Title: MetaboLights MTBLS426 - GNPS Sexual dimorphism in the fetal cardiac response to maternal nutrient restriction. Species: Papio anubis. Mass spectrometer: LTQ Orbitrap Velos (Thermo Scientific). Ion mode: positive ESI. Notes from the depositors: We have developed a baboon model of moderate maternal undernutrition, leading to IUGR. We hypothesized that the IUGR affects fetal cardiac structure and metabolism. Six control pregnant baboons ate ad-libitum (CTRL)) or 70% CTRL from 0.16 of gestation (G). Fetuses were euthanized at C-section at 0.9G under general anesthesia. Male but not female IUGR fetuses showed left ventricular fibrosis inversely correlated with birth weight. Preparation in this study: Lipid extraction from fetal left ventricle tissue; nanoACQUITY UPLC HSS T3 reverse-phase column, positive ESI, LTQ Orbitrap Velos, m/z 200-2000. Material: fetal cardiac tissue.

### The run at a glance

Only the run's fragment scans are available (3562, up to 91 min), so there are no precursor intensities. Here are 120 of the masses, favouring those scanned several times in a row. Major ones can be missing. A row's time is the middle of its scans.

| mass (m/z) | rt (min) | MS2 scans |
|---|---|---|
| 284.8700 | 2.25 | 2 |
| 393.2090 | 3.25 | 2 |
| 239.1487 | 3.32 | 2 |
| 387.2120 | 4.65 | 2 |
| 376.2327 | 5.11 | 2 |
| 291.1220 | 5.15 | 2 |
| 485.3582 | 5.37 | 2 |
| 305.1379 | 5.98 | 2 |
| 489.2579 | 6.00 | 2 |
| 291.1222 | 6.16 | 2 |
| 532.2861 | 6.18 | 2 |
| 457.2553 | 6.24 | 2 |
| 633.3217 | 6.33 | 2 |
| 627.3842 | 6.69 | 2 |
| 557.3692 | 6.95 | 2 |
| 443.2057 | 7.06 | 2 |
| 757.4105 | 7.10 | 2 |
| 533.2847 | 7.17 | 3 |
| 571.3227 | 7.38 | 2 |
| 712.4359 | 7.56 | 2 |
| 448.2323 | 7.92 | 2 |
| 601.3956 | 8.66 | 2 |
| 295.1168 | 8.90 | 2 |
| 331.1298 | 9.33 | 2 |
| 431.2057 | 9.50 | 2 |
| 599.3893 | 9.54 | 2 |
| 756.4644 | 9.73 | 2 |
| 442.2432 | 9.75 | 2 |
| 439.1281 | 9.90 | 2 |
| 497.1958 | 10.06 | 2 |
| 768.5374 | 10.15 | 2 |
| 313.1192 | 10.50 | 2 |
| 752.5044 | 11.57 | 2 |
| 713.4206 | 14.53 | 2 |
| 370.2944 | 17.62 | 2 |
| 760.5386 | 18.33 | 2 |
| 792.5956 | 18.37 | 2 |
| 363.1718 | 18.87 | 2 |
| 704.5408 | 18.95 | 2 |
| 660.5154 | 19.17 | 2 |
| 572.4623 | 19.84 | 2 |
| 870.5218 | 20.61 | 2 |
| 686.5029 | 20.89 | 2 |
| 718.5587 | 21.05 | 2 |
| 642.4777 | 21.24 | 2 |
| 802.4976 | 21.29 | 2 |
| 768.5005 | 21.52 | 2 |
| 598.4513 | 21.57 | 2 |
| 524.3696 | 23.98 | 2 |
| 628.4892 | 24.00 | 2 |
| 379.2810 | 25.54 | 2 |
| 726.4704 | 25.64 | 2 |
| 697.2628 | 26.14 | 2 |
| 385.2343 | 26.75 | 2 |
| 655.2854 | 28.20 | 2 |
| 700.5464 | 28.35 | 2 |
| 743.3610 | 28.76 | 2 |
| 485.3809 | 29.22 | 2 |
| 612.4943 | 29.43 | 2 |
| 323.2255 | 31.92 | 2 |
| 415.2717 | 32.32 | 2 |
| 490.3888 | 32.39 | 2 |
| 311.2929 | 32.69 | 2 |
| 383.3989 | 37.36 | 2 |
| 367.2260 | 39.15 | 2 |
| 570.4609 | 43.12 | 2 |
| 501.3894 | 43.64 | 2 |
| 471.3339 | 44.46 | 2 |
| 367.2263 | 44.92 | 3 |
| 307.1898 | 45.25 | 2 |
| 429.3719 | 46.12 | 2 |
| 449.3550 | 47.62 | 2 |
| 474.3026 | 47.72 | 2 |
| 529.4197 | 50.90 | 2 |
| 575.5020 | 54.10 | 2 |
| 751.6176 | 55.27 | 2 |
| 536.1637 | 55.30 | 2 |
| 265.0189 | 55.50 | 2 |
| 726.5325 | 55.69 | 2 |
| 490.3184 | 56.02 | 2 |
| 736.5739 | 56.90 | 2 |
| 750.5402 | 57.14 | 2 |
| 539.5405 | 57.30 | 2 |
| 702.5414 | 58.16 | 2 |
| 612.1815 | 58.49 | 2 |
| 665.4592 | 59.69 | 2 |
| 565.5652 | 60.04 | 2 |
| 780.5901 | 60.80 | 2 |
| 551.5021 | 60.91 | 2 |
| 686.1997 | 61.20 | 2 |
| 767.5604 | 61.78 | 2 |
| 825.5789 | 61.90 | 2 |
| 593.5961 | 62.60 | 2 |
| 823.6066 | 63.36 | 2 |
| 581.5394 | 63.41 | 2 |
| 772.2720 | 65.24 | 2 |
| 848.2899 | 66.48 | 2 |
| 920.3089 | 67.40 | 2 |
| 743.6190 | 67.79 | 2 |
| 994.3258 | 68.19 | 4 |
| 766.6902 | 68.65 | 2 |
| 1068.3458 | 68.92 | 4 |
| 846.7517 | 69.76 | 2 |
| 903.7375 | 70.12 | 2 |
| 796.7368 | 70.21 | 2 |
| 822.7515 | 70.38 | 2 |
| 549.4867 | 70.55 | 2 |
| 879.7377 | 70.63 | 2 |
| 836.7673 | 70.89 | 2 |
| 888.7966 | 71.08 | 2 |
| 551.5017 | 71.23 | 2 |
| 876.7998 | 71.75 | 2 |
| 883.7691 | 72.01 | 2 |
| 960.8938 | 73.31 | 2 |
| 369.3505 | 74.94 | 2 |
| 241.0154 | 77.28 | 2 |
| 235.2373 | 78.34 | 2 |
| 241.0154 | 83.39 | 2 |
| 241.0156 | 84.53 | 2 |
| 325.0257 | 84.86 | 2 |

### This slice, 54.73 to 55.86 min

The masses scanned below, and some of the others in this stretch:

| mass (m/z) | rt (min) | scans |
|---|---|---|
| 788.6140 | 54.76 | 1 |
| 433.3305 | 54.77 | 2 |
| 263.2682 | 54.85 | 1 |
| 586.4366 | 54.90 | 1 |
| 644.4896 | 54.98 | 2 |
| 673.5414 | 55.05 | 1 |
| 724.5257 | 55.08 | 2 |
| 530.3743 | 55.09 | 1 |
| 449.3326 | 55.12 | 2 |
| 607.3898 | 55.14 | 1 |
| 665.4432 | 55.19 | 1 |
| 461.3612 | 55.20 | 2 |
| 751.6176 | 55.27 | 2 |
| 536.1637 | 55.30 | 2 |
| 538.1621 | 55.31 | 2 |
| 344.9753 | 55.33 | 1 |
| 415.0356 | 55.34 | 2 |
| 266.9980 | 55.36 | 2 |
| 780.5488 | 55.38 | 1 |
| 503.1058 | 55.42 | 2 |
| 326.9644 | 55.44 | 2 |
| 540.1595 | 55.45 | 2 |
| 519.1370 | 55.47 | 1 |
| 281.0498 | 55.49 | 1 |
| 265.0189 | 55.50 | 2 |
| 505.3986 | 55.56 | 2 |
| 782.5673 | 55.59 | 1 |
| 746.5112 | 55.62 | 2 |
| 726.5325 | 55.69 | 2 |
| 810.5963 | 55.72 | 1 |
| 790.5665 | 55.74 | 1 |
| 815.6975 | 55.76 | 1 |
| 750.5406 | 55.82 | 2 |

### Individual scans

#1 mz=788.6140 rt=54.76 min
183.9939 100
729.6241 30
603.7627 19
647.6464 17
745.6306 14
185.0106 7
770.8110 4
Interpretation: Probably PC 36:1, C44H86NO8P, as [M+H]+.

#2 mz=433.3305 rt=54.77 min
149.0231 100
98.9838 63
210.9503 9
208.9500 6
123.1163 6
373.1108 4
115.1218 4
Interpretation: Ion formula probably C27H45O4+.
Candidates for C27H44O4 [M+H]+, with the chance of each: 2-O-decyl 1-O-nonyl benzene-1,2-dicarboxylate, CCCCCCCCCCOC(=O)c1ccccc1C(=O)OCCCCCCCCC: 0.16; other: 0.84
Assigned peaks: m/z 123.1163 C9H15+; m/z 149.0231 C8H5O3+

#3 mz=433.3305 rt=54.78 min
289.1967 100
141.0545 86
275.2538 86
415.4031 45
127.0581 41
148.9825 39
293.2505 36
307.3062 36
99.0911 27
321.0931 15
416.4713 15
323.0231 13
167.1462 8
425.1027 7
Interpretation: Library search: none. No confident formula. Low-mass fragments fit 141.0545 C7H9O3+, 99.0911 C5H11N2+.

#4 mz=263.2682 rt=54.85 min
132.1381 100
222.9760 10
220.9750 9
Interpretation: Ion formula probably C14H35N2O2+.
Assigned peaks: m/z 132.1381 C7H18NO+ (loss of C7H17NO)

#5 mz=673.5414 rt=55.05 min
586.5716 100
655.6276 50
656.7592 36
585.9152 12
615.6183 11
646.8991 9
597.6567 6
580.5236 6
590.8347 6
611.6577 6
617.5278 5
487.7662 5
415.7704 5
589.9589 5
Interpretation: Reads as inorganic or metal-containing ion.

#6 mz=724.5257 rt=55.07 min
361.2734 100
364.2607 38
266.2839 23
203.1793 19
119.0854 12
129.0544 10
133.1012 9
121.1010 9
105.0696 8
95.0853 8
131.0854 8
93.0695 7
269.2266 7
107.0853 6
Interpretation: Composition C41H75NO7P+; not identified further. Class: Glycerophospholipids.
Assigned peaks: m/z 93.0695 C7H9+; m/z 95.0853 C7H11+; m/z 105.0696 C8H9+; m/z 107.0853 C8H11+; m/z 119.0854 C9H11+; m/z 121.1010 C9H13+; m/z 129.0544 C6H9O3+; m/z 131.0854 C10H11+; m/z 133.1012 C10H13+; m/z 203.1793 C15H23+; m/z 266.2839 C18H36N+; m/z 269.2266 C20H29+; m/z 361.2734 C23H37O3+; m/z 364.2607 C18H39NO4P+

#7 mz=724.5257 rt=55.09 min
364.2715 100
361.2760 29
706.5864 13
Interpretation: Ion formula probably C41H75NO7P+. Class: Glycerophospholipids.
Assigned peaks: m/z 361.2760 C26H35N+•

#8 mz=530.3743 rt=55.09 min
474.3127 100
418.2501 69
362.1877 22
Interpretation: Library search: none. Ranked ion formulas (unconfirmed): C32H53NO3P+ 0.23. Losses from the precursor: C4H8 to 474.3127.

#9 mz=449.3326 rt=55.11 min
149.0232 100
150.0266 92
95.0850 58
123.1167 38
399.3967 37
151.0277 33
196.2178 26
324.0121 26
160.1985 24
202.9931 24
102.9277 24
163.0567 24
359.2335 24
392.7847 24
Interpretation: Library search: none. No confident formula. Low-mass fragments fit 123.1167 C9H15+, 95.0850 C7H11+.

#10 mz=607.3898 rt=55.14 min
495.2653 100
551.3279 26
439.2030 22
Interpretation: Ion C38H56O4P+, likely [M+H]+ of C38H55O4P; structure open. Class: Organic phosphoric acids and derivatives.
Candidates for C38H55O4P [M+H]+, with the chance of each: CC(C)(C)c1ccc(OP(=O)(Oc2ccc(C(C)(C)C)cc2C(C)(C)C)Oc2ccc(C(C)(C)C)cc2C(C)(C)C)cc1 (in silico): 0.16; (2-tert-butylphenyl) bis(2,4-ditert-butylphenyl) phosphate, CC(C)(C)c1ccc(OP(=O)(Oc2ccccc2C(C)(C)C)Oc2ccc(C(C)(C)C)cc2C(C)(C)C)c(C(C)(C)C)c1: 0.04; other: 0.80
Assigned peaks: m/z 439.2030 C26H32O4P+ (loss of C12H24); m/z 495.2653 C30H40O4P+ (loss of C8H16); m/z 551.3279 C34H48O4P+ (loss of C4H8)

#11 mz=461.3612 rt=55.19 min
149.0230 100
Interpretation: Ion formula probably C29H49O4+. Class: Benzene and substituted derivatives.
Candidates for C29H48O4 [M+H]+, with the chance of each: 1-O-decyl 2-O-undecyl benzene-1,2-dicarboxylate, CCCCCCCCCCCOC(=O)c1ccccc1C(=O)OCCCCCCCCCC: 0.16; 1-O-decyl 2-O-(9-methyldecyl) benzene-1,2-dicarboxylate, CCCCCCCCCCOC(=O)c1ccccc1C(=O)OCCCCCCCCC(C)C: 0.08; 1-O-hexadecyl 2-O-(3-methylbutyl) benzene-1,2-dicarboxylate, CCCCCCCCCCCCCCCCOC(=O)c1ccccc1C(=O)OCCC(C)C: 0.05; 2-O-heptan-2-yl 1-O-tetradecyl benzene-1,2-dicarboxylate, CCCCCCCCCCCCCCOC(=O)c1ccccc1C(=O)OC(C)CCCCC: 0.05; CCCCCCCCCCCCCOC(=O)c1ccccc1C(=O)OC(C)CCCC(C)C: 0.05; other: 0.61
Assigned peaks: m/z 149.0230 C8H5O3+

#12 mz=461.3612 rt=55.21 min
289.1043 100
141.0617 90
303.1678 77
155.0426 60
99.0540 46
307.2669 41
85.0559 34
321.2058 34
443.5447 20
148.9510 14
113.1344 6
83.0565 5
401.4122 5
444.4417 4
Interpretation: Ion formula probably C29H49O4+. A better scan would help confirm this. Some main peaks are unassigned, so the spectrum may be mixed.

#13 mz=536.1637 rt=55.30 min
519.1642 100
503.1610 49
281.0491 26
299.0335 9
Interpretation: Reads as siloxane background ion. A better scan would help confirm this.

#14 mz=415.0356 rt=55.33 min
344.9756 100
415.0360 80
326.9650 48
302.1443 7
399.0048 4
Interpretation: Reads as inorganic or metal-containing ion.

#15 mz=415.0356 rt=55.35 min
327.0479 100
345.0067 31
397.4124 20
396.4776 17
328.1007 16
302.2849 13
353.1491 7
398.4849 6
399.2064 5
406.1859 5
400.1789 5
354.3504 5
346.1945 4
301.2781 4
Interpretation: Reads as inorganic or metal-containing ion. A better scan would help confirm this.

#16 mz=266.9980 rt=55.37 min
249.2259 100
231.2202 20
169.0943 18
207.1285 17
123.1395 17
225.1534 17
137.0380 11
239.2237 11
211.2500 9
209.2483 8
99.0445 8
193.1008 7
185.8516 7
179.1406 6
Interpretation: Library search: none. No confident formula.

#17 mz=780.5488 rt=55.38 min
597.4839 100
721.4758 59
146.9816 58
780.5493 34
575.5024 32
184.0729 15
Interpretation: Ion C42H80NNaO8P+, likely [M+Na]+ of C42H80NO8P; structure open. Class: Glycerophospholipids.
Assigned peaks: m/z 146.9816 C2H5NaO4P+; m/z 721.4758 C39H71NaO8P+ (loss of C3H9N); m/z 780.5493 precursor

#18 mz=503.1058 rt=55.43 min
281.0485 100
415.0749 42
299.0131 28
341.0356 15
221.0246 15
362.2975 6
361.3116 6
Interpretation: Reads as siloxane background ion. A better scan would help confirm this.

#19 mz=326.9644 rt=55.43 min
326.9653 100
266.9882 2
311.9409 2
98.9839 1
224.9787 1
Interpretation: Reads as inorganic or metal-containing ion.

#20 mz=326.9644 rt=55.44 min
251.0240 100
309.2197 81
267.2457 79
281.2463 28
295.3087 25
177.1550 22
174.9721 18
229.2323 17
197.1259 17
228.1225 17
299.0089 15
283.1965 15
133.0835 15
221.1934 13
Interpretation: Reads as inorganic or metal-containing ion. A better scan would help confirm this.

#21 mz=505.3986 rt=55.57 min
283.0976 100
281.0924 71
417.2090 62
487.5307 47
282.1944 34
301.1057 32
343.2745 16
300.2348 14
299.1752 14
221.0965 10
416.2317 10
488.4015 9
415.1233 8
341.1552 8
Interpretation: Reads as siloxane background ion. A better scan would help confirm this.

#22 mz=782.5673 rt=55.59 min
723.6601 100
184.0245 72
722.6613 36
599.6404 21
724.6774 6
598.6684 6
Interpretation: Ion formula probably C44H81NO8P+. Some main peaks are unassigned, so the spectrum may be mixed.

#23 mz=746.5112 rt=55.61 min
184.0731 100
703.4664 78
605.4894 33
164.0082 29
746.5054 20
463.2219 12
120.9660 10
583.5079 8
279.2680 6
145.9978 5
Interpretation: The ion is best explained as C43H73NO7P+.
Assigned peaks: m/z 184.0731 C5H15NO4P+; m/z 279.2680 C19H35O+; m/z 463.2219 C25H36O6P+; m/z 583.5079 C39H67O3+ (loss of C4H6NO4P); m/z 703.4664 C41H68O7P+ (loss of C2H5N); m/z 746.5054 precursor

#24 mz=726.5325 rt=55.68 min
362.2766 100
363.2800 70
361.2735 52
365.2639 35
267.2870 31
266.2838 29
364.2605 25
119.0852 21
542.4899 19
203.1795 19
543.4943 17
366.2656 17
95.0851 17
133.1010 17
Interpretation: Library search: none. No confident formula. Low-mass fragments fit 133.1010 C10H13+, 119.0852 C9H11+, 95.0851 C7H11+.

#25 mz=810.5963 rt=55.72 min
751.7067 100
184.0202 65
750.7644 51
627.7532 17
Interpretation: Ion formula probably C46H85NO8P+. Some main peaks are unassigned, so the spectrum may be mixed.

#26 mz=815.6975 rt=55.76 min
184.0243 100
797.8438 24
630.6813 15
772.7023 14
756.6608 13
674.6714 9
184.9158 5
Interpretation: Composition C47H96N2O6P+; not identified further.

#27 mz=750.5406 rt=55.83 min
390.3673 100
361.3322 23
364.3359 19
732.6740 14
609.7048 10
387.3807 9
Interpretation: Composition C43H77NO7P+; not identified further. A better scan would help confirm this. Some main peaks are unassigned, so the spectrum may be mixed.

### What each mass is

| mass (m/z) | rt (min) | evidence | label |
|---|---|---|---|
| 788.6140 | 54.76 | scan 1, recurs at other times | likely PC 36:1, C44H86NO8P [M+H]+ (perhaps background, or a peak's tail) |
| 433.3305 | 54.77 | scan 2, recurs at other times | tentatively C27H45O4+ (perhaps background, or a peak's tail) |
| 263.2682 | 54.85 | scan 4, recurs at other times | tentatively C14H35N2O2+ (perhaps background, or a peak's tail) |
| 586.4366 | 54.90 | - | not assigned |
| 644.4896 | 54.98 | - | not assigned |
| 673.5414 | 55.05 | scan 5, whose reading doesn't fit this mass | not assigned |
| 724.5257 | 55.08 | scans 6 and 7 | C41H75NO7P+ |
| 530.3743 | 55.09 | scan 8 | not assigned |
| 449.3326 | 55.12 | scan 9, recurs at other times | not assigned (perhaps background, or a peak's tail) |
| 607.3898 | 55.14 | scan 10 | probably C38H55O4P [M+H]+ |
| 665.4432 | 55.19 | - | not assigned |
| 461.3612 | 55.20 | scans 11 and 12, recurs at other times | tentatively C29H49O4+ (perhaps background, or a peak's tail) |
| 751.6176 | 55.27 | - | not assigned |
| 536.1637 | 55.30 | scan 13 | probably a siloxane background ion |
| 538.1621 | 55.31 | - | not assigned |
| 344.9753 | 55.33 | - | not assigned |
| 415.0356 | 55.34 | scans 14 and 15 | probably an inorganic or metal-containing ion |
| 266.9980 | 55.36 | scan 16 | not assigned |
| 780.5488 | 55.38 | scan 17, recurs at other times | probably C42H80NO8P [M+Na]+ (perhaps background, or a peak's tail) |
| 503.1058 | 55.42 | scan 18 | probably a siloxane background ion |
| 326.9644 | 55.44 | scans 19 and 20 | probably an inorganic or metal-containing ion |
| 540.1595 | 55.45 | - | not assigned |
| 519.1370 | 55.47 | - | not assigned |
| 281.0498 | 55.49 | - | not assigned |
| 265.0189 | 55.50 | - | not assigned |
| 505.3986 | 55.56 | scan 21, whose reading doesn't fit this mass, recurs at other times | not assigned (perhaps background, or a peak's tail) |
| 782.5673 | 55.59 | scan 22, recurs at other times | tentatively C44H81NO8P+ (the spectrum may be mixed) (perhaps background, or a peak's tail) |
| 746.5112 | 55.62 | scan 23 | C43H73NO7P+ |
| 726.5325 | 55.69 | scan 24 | not assigned |
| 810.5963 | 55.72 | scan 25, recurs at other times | tentatively C46H85NO8P+ (the spectrum may be mixed) (perhaps background, or a peak's tail) |
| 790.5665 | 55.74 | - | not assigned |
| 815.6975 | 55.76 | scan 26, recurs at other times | probably C47H96N2O6P+ (perhaps background, or a peak's tail) |
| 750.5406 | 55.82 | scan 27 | probably C43H77NO7P+ (the spectrum may be mixed) |